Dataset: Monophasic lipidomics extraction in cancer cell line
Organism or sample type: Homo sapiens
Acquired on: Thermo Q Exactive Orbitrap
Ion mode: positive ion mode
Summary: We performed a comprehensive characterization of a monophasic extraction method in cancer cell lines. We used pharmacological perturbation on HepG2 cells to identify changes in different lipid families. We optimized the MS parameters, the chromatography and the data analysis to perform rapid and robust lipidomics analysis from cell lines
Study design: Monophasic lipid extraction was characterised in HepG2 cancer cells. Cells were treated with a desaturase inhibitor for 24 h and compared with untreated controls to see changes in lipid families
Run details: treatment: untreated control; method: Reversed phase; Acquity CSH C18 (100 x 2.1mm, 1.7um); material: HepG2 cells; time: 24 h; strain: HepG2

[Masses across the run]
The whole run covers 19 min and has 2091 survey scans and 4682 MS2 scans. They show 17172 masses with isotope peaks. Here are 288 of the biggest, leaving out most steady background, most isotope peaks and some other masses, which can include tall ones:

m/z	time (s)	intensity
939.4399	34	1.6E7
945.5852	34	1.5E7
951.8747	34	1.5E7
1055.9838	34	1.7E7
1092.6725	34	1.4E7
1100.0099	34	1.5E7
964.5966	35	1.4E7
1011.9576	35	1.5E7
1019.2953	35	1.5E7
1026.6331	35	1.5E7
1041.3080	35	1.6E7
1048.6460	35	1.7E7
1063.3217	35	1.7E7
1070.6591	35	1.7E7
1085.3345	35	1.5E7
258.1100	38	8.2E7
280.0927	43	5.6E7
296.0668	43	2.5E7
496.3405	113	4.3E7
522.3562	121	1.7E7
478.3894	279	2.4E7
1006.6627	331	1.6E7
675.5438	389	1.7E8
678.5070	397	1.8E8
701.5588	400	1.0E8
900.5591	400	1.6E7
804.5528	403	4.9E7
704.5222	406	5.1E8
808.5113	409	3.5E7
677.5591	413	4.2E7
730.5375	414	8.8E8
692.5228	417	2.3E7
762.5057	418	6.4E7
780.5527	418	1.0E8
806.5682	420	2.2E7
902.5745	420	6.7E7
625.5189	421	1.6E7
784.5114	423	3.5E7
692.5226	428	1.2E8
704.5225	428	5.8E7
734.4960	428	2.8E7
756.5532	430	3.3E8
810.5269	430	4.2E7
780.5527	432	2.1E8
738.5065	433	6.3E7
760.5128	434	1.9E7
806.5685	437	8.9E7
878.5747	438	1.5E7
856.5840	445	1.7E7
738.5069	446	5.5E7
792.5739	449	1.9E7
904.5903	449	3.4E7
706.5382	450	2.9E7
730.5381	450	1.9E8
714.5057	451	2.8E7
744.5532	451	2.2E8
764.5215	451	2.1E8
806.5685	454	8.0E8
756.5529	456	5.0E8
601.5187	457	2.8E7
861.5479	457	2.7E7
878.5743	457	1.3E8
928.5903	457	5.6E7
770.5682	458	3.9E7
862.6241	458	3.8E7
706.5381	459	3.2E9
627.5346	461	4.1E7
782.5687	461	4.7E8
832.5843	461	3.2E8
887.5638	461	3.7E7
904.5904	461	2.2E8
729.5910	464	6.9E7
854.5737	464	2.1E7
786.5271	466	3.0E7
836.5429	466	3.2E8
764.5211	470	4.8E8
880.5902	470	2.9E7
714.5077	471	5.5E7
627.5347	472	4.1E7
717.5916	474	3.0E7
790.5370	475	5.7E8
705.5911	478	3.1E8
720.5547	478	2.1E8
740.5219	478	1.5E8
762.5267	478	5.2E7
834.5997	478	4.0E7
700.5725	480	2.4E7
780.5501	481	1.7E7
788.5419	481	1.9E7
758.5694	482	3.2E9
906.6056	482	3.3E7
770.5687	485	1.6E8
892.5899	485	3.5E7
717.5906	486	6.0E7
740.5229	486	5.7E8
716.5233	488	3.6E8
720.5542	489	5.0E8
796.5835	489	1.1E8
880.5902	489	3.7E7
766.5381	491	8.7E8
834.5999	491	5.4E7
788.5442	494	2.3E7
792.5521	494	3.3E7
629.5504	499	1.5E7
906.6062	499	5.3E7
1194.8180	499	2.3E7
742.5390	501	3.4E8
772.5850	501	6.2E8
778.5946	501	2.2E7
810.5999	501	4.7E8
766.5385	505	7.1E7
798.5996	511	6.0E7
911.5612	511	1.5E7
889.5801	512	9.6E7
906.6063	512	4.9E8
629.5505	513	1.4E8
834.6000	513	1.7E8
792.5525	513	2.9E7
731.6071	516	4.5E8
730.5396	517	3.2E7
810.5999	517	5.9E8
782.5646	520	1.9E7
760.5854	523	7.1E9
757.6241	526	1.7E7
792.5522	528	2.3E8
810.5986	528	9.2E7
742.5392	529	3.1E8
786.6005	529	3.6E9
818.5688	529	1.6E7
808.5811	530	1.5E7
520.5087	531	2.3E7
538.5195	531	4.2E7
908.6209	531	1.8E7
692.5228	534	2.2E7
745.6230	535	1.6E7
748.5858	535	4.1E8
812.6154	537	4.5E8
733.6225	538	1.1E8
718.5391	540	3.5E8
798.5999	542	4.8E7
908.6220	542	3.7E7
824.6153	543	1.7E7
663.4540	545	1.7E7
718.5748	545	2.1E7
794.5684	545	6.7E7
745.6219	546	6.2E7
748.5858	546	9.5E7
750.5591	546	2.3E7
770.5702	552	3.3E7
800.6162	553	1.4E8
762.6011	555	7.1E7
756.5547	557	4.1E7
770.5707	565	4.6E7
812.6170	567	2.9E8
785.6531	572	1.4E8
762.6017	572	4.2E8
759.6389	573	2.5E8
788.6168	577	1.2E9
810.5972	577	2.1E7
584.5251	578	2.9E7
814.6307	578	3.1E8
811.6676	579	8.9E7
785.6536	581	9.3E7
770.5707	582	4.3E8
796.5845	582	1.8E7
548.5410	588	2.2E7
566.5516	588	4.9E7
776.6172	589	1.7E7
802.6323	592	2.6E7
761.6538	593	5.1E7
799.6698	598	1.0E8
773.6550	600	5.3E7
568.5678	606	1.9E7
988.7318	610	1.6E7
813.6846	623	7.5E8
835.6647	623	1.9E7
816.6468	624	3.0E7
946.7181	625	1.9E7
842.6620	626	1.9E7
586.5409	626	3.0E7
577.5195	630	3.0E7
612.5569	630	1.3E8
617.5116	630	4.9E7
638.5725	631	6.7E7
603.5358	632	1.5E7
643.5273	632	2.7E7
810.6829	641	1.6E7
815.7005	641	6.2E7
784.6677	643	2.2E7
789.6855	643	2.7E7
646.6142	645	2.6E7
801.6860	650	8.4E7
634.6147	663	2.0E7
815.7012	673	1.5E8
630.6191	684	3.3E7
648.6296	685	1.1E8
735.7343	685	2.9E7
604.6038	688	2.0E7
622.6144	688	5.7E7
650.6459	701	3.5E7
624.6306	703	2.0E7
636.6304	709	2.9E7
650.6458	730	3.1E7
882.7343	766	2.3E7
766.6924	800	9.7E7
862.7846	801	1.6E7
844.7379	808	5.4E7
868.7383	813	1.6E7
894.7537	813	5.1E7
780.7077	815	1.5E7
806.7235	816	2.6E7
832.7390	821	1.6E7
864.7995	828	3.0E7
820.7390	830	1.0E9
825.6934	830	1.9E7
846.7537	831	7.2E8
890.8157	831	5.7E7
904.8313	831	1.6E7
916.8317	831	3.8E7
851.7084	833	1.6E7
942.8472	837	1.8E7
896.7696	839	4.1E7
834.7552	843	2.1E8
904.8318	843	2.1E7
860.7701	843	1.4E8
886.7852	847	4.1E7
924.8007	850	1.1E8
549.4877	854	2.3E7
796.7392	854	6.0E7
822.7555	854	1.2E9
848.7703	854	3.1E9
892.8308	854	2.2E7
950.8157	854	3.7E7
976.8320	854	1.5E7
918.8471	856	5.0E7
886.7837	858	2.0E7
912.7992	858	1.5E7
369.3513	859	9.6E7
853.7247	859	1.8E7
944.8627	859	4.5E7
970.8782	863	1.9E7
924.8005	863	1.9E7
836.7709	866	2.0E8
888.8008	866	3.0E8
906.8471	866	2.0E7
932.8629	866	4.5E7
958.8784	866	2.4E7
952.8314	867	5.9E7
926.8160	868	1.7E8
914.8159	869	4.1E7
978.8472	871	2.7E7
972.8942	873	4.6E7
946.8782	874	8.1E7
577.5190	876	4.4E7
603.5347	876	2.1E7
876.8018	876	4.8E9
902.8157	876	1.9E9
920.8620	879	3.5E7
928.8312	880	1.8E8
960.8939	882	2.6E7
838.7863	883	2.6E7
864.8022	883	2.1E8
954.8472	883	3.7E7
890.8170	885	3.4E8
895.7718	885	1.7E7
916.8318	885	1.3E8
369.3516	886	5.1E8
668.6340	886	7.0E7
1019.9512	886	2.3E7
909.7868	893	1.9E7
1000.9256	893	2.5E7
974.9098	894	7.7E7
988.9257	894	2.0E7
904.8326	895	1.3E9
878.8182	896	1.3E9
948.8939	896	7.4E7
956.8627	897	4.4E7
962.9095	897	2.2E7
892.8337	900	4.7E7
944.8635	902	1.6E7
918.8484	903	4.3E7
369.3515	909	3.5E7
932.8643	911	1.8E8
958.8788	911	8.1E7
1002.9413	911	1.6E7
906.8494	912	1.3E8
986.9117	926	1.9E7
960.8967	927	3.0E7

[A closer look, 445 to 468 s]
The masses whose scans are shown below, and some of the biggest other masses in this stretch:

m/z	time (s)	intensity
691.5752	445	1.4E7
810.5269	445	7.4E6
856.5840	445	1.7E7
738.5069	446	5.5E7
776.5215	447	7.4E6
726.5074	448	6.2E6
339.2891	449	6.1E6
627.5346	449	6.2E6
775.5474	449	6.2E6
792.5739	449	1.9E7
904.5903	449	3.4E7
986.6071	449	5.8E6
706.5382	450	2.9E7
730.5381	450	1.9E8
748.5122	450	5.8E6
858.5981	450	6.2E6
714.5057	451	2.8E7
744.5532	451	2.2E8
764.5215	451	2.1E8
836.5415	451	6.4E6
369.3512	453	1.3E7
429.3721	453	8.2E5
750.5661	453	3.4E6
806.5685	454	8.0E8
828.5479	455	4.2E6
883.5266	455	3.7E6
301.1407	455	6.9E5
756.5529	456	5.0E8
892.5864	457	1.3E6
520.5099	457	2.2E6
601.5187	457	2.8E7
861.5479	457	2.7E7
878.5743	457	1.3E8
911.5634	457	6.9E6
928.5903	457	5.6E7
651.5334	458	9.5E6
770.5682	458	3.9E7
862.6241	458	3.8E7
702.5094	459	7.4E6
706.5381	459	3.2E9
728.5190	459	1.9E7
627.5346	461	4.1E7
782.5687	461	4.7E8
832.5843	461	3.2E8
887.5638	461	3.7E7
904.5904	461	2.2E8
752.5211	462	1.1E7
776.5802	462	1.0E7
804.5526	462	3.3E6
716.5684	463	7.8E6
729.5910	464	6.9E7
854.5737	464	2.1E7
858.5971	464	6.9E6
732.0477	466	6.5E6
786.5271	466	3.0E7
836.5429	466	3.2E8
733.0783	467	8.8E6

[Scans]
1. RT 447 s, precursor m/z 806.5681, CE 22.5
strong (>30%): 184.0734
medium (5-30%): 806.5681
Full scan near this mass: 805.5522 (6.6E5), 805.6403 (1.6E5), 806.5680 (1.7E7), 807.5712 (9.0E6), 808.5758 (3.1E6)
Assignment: Ion C46H81NO8P+, likely [M+H]+ of C46H80NO8P; structure open. Estimated probability 0.88.
Fragment ions: m/z 806.5681 precursor; m/z 184.0734 C5H15NO4P+

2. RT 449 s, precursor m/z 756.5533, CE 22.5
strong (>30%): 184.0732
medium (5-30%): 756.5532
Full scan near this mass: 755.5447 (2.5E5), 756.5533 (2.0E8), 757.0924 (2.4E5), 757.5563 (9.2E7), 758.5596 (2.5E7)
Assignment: Ion C42H79NO8P+, likely [M+H]+ of C42H78NO8P; structure open. Estimated probability 0.88. Class: Glycerophospholipids.
Fragment ions: m/z 756.5532 precursor; m/z 184.0732 C5H15NO4P+

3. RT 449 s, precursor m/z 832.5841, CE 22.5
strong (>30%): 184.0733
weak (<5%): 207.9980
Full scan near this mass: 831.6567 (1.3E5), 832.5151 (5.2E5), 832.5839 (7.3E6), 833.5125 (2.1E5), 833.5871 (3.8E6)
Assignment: Ion C48H83NO8P+, likely [M+H]+ of C48H82NO8P; structure open. Estimated probability 0.82.
Fragment ions: m/z 184.0733 C5H15NO4P+

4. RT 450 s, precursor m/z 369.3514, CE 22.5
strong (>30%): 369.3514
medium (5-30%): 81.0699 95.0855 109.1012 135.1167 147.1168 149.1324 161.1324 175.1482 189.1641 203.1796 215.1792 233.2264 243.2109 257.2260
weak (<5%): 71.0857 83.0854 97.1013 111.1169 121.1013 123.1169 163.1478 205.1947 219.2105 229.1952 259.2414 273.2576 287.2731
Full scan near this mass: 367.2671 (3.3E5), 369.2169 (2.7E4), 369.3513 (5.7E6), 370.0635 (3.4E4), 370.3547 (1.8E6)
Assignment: Composition C27H45+; not identified further. Estimated probability 1.00. Class: Steroids and steroid derivatives.
Fragment ions: m/z 369.3514 precursor; m/z 287.2731 C21H35+; m/z 273.2576 C20H33+; m/z 259.2414 C19H31+; m/z 257.2260 C19H29+; m/z 243.2109 C18H27+; m/z 233.2264 C17H29+; m/z 229.1952 C17H25+; m/z 219.2105 C16H27+; m/z 215.1792 C16H23+; m/z 205.1947 C15H25+; m/z 203.1796 C15H23+; m/z 189.1641 C14H21+; m/z 175.1482 C13H19+; m/z 163.1478 C12H19+; m/z 161.1324 C12H17+; m/z 149.1324 C11H17+; m/z 147.1168 C11H15+; m/z 135.1167 C10H15+; m/z 123.1169 C9H15+; m/z 121.1013 C9H13+; m/z 111.1169 C8H15+; m/z 109.1012 C8H13+; m/z 97.1013 C7H13+; m/z 95.0855 C7H11+; m/z 83.0854 C6H11+; m/z 81.0699 C6H9+; m/z 71.0857 C5H11+

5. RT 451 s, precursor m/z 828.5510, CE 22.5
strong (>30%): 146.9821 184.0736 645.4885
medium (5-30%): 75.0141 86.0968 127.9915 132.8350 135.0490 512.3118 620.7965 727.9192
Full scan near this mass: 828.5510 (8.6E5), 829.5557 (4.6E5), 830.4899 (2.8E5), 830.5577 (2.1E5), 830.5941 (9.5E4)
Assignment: Elutes with scan 1, and the two masses fit one molecule, C46H80NO8P, as [M+H]+ there and [M+Na]+ here. That would make the ion C46H80NNaO8P+.
Fragment ions: m/z 146.9821 C2H5NaO4P+; m/z 86.0968 C5H12N+

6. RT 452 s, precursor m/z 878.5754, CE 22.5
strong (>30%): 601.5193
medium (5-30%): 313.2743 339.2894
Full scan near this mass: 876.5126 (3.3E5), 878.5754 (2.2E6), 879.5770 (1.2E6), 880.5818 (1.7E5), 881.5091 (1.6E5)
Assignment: Lipid: PI 36:3 (C45H81O13P, [M+NH4]+).
Fragment ions: m/z 601.5193 C39H69O4+; m/z 339.2894 C21H39O3+; m/z 313.2743 C19H37O3+

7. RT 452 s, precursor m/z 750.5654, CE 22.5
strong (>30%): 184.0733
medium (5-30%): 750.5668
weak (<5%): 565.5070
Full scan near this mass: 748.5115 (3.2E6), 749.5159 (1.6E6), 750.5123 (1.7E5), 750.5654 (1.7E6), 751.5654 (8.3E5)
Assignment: Composition C40H81NO9P+; not identified further. Estimated probability 1.00.
Fragment ions: m/z 750.5668 precursor; m/z 184.0733 C5H15NO4P+

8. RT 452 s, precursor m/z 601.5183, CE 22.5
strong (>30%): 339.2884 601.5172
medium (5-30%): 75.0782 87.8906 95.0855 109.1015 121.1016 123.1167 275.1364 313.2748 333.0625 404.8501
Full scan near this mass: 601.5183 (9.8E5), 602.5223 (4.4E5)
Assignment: Elutes with scan 6, which has this ion among its fragments, so it may be a piece formed before the scan. Without that clue: Best ion formula, uncertain: C39H69O4+. Estimated probability 0.50.
Fragment ions: m/z 601.5172 precursor; m/z 339.2884 C21H39O3+; m/z 313.2748 C19H37O3+; m/z 123.1167 C9H15+; m/z 121.1016 C9H13+; m/z 109.1015 C8H13+; m/z 95.0855 C7H11+

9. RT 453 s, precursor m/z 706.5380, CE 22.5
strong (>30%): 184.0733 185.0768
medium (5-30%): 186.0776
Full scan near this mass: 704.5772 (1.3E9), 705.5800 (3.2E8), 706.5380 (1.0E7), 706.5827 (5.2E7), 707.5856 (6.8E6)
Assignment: Lipid PC 30:0 (C38H76NO8P, [M+H]+); chains and positions are not fixed. Estimated probability 0.97.
Fragment ions: m/z 184.0733 C5H15NO4P+

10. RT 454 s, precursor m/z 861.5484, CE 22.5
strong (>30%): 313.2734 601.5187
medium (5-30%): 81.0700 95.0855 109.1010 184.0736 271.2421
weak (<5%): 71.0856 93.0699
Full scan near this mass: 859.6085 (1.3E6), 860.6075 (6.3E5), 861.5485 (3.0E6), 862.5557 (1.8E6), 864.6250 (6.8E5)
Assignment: Appears at about the same time as scan 6, and together they fit one molecule, C45H81O13P, as [M+NH4]+ there and [M+H]+ here. That would make the ion C45H82O13P+.
Fragment ions: m/z 601.5187 C39H69O4+; m/z 313.2734 C19H37O3+; m/z 271.2421 C20H31+; m/z 109.1010 C8H13+; m/z 95.0855 C7H11+; m/z 93.0699 C7H9+; m/z 81.0700 C6H9+; m/z 71.0856 C5H11+

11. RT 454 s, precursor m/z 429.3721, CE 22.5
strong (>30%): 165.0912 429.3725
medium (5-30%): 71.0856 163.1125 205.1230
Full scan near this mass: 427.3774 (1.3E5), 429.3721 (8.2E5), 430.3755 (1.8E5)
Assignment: Composition C29H49O2+; not identified further. Estimated probability 0.95. Class: Prenol lipids.
Fragment ions: m/z 429.3725 precursor; m/z 205.1230 C13H17O2+; m/z 165.0912 C10H13O2+; m/z 163.1125 C11H15O+; m/z 71.0856 C5H11+
Candidates, with the chance of each: Cc1c(C)c2c(c(C)c1O)CCC(C)(C=CCC(C)CCCC(C)CCCC(C)C)O2 as [M+H]+: 0.25; 13-hydroxy-alpha-tocopherol, Cc1c(C)c2c(c(C)c1O)CCC(C)(CCCC(C)CCCC(C)CCCC(C)CO)O2 as [M+H-H2O]+: 0.05; C=C(C)C(CCC(C)CCCC(C)C)CCC1(C)CCc2c(C)c(O)c(C)c(C)c2O1 as [M+H]+: 0.04; Cc1c(C)c2c(c(C)c1O)CCC(C)(CCCC(C)CCCC(C)CCCC(C)(C)O)O2 as [M+H-H2O]+: 0.04; not listed: 0.62

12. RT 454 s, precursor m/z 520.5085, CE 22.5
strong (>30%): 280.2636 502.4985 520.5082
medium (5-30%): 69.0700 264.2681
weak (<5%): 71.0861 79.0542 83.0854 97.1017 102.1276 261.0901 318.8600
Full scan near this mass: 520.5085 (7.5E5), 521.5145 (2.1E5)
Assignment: Composition C34H66NO2+; not identified further. Estimated probability 0.97.
Fragment ions: m/z 520.5082 precursor; m/z 502.4985 C34H64NO+; m/z 280.2636 C18H34NO+; m/z 264.2681 C18H34N+; m/z 69.0700 C5H9+

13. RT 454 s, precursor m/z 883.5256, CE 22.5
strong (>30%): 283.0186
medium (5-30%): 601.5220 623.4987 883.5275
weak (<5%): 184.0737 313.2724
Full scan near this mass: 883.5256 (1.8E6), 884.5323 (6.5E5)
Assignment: Ion C45H81NaO13P+, likely [M+Na]+ of C45H81O13P; structure open. Estimated probability 0.97.
Fragment ions: m/z 883.5275 precursor; m/z 601.5220 C39H69O4+; m/z 283.0186 C6H13NaO9P+

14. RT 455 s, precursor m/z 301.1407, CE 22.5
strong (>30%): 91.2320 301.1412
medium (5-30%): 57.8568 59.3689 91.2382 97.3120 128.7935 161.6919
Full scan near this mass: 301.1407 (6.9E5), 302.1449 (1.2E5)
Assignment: Composition C16H22NaO4+; not identified further. Another ion of the same compound would help confirm this.

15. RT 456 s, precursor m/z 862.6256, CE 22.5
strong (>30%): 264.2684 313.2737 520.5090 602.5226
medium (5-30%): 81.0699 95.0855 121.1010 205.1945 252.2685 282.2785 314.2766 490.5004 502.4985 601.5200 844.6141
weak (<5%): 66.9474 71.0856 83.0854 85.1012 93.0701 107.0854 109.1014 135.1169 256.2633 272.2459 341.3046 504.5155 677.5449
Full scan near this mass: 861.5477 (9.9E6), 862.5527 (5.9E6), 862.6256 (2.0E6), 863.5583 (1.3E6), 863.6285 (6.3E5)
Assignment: Composition C46H88NO13+; not identified further. Estimated probability 0.92. Class: Sphingolipids. The spectrum may be mixed.
Fragment ions: m/z 844.6141 C46H86NO12+; m/z 520.5090 C34H66NO2+; m/z 502.4985 C34H64NO+; m/z 490.5004 C33H64NO+; m/z 341.3046 C21H41O3+; m/z 313.2737 C19H37O3+; m/z 282.2785 C18H36NO+; m/z 264.2684 C18H34N+; m/z 252.2685 C17H34N+; m/z 205.1945 C15H25+; m/z 121.1010 C9H13+; m/z 109.1014 C8H13+; m/z 95.0855 C7H11+; m/z 93.0701 C7H9+; m/z 83.0854 C6H11+; m/z 81.0699 C6H9+

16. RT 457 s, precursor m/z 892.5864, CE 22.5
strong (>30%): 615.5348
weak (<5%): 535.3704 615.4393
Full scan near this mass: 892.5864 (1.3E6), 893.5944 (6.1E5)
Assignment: Lipid: PI 37:3 (C46H83O13P, [M+NH4]+).
Fragment ions: m/z 615.5348 C40H71O4+; m/z 615.4393 C34H64O7P+

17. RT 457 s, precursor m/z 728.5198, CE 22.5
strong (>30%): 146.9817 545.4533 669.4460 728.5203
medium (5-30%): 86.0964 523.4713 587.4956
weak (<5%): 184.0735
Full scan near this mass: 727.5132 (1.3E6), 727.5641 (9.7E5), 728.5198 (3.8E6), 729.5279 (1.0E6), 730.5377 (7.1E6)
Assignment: Composition C38H76NNaO8P+; not identified further. Estimated probability 0.96.
Fragment ions: m/z 728.5203 precursor; m/z 669.4460 C35H67NaO8P+; m/z 146.9817 C2H5NaO4P+; m/z 86.0964 C5H12N+

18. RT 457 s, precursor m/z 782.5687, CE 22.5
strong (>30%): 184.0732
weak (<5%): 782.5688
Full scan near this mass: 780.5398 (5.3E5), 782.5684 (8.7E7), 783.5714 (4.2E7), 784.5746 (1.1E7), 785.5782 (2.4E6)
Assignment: Probably PC 36:4, C44H80NO8P, as [M+H]+. Estimated probability 0.74.
Fragment ions: m/z 782.5688 precursor; m/z 184.0732 C5H15NO4P+

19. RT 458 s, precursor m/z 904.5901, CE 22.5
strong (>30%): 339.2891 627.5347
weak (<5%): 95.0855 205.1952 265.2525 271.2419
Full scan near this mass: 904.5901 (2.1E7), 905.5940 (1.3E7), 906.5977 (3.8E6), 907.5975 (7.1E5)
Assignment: Lipid: PI 38:4 (C47H83O13P, [M+NH4]+).
Fragment ions: m/z 627.5347 C41H71O4+; m/z 339.2891 C21H39O3+

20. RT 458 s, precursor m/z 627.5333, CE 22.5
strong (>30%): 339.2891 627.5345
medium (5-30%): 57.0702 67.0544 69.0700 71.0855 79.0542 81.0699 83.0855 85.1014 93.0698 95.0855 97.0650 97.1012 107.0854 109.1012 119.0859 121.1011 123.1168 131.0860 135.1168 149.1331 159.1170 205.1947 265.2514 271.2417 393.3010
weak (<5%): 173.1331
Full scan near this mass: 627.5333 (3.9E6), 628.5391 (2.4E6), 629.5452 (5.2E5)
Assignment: Elutes with scan 19, whose fragments include this mass, so it may be a piece broken off in the ion source. Going by this scan only: Ion C41H71O4+, likely [M+H-H2O]+ of C41H72O5; structure open. Estimated probability 0.98. Class: Glycerolipids.
Fragment ions: m/z 627.5345 precursor; m/z 393.3010 C24H41O4+; m/z 339.2891 C21H39O3+; m/z 271.2417 C20H31+; m/z 265.2514 C18H33O+; m/z 205.1947 C15H25+; m/z 173.1331 C13H17+; m/z 159.1170 C12H15+; m/z 149.1331 C11H17+; m/z 135.1168 C10H15+; m/z 131.0860 C10H11+; m/z 123.1168 C9H15+; m/z 121.1011 C9H13+; m/z 119.0859 C9H11+; m/z 109.1012 C8H13+; m/z 107.0854 C8H11+; m/z 97.1012 C7H13+; m/z 97.0650 C6H9O+; m/z 95.0855 C7H11+; m/z 93.0698 C7H9+; m/z 85.1014 C6H13+; m/z 83.0855 C6H11+; m/z 81.0699 C6H9+; m/z 79.0542 C6H7+; m/z 71.0855 C5H11+; m/z 69.0700 C5H9+; m/z 67.0544 C5H7+; m/z 57.0702 C4H9+

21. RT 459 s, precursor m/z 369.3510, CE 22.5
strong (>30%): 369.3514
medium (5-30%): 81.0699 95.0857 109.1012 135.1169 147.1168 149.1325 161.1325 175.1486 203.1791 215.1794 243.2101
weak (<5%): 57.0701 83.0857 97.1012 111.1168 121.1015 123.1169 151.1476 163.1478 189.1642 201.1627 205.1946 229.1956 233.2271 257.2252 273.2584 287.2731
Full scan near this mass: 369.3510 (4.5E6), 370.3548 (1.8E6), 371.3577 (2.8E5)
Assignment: Composition C27H45+; not identified further. Estimated probability 1.00.
Fragment ions: m/z 369.3514 precursor; m/z 287.2731 C21H35+; m/z 273.2584 C20H33+; m/z 257.2252 C19H29+; m/z 243.2101 C18H27+; m/z 233.2271 C17H29+; m/z 229.1956 C17H25+; m/z 215.1794 C16H23+; m/z 205.1946 C15H25+; m/z 203.1791 C15H23+; m/z 201.1627 C15H21+; m/z 189.1642 C14H21+; m/z 175.1486 C13H19+; m/z 163.1478 C12H19+; m/z 161.1325 C12H17+; m/z 151.1476 C11H19+; m/z 149.1325 C11H17+; m/z 147.1168 C11H15+; m/z 135.1169 C10H15+; m/z 123.1169 C9H15+; m/z 121.1015 C9H13+; m/z 111.1168 C8H15+; m/z 109.1012 C8H13+; m/z 97.1012 C7H13+; m/z 95.0857 C7H11+; m/z 83.0857 C6H11+; m/z 81.0699 C6H9+; m/z 57.0701 C4H9+

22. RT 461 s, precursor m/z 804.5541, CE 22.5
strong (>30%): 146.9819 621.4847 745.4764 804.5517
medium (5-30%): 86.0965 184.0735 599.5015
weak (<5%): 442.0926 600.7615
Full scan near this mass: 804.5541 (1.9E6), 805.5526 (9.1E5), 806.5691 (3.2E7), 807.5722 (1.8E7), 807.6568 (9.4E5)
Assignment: Elutes with scan 18, and the two masses fit one molecule, C44H80NO8P, as [M+H]+ there and [M+Na]+ here. That would make the ion C44H80NNaO8P+.
Fragment ions: m/z 804.5517 precursor; m/z 745.4764 C41H71NaO8P+; m/z 146.9819 C2H5NaO4P+; m/z 86.0965 C5H12N+

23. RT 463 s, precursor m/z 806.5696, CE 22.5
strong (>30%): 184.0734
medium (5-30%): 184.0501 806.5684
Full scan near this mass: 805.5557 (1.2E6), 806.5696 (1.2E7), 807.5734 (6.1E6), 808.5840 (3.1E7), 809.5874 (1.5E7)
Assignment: Ion C46H81NO8P+, likely [M+H]+ of C46H80NO8P; structure open. Estimated probability 0.95. Class: Glycerophospholipids.
Fragment ions: m/z 806.5684 precursor; m/z 184.0734 C5H15NO4P+

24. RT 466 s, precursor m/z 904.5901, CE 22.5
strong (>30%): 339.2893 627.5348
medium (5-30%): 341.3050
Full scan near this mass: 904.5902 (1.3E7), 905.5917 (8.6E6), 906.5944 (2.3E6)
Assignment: Lipid: PI 38:4 (C47H83O13P, [M+NH4]+).
Fragment ions: m/z 627.5348 C41H71O4+; m/z 341.3050 C21H41O3+; m/z 339.2893 C21H39O3+

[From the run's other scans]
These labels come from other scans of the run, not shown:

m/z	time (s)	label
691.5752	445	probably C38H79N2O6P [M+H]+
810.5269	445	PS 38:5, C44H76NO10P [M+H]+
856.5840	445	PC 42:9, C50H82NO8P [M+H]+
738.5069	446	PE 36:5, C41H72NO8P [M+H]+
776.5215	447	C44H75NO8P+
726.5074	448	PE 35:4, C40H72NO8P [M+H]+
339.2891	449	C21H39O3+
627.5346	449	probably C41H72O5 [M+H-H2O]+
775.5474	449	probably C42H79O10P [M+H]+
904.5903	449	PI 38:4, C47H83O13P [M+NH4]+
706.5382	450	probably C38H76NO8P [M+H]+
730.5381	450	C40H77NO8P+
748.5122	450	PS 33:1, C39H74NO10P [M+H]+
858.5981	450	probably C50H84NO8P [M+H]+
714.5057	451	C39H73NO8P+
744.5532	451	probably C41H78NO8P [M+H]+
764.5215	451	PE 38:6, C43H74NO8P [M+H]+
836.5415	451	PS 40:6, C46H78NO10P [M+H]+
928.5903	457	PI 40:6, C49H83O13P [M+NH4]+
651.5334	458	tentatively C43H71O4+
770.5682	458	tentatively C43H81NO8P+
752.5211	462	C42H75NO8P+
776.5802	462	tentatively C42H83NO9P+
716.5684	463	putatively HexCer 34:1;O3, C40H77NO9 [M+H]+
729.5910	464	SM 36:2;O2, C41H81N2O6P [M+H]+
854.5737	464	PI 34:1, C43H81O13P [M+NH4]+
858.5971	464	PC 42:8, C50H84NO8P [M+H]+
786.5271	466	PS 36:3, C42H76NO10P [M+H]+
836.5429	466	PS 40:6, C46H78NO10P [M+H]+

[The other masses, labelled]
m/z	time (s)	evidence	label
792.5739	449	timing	probably [M+NH4]+ of the molecule that gives 775.5474 (C42H79O10P)
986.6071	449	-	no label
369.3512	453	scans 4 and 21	C27H45+
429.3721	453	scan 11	C29H49O2+
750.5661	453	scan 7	C40H81NO9P+
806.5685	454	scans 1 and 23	probably C46H80NO8P [M+H]+
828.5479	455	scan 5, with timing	probably [M+Na]+ of the molecule that gives 806.5685 (C46H80NO8P)
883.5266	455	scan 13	probably C45H81O13P [M+Na]+
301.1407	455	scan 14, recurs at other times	probably C16H22NaO4+ (perhaps background, or a peak's tail)
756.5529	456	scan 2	probably C42H78NO8P [M+H]+
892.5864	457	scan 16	PI 37:3, C46H83O13P [M+NH4]+
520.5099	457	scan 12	C34H66NO2+
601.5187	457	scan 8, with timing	C39H69O4+, probably an in-source fragment of the molecule that gives 878.5743 (PI 36:3)
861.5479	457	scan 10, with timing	probably [M+H]+ of the molecule that gives 878.5743 (PI 36:3)
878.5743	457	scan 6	PI 36:3, C45H81O13P [M+NH4]+
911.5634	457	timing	probably [M+H]+ of the molecule that gives 928.5903 (PI 40:6)
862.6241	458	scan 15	C46H88NO13+ (the spectrum may be mixed)
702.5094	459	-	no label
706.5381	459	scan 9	PC 30:0, C38H76NO8P [M+H]+
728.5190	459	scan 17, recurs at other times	C38H76NNaO8P+ (perhaps background, or a peak's tail)
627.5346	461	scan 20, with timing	C41H71O4+, probably an in-source fragment of the molecule that gives 904.5904 (PI 38:4)
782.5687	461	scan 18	likely PC 36:4, C44H80NO8P [M+H]+
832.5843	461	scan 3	probably C48H82NO8P [M+H]+
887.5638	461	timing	probably [M+H]+ of the molecule that gives 904.5904 (PI 38:4)
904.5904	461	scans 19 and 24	PI 38:4, C47H83O13P [M+NH4]+
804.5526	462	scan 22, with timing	probably [M+Na]+ of the molecule that gives 782.5687 (likely PC 36:4)
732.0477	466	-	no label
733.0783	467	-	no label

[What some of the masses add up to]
- At 449 s, 2 masses probably come from one molecule, C42H79O10P: 775.5474 [M+H]+ and 792.5739 [M+NH4]+.
- At 454 s, 2 masses probably come from one molecule, C46H80NO8P: 806.5685 [M+H]+ and 828.5479 [M+Na]+.
- At 457 s, 3 masses probably come from one molecule, PI 36:3 (C45H81O13P): 878.5743 [M+NH4]+, 861.5479 [M+H]+ and 601.5187 fragment.
- At 457 s, 2 masses probably come from one molecule, PI 40:6 (C49H83O13P): 928.5903 [M+NH4]+ and 911.5634 [M+H]+.
- At 461 s, 2 masses probably come from one molecule, likely PC 36:4 (C44H80NO8P): 782.5687 [M+H]+ and 804.5526 [M+Na]+.
- At 461 s, 3 masses probably come from one molecule, PI 38:4 (C47H83O13P): 904.5904 [M+NH4]+, 887.5638 [M+H]+ and 627.5346 fragment.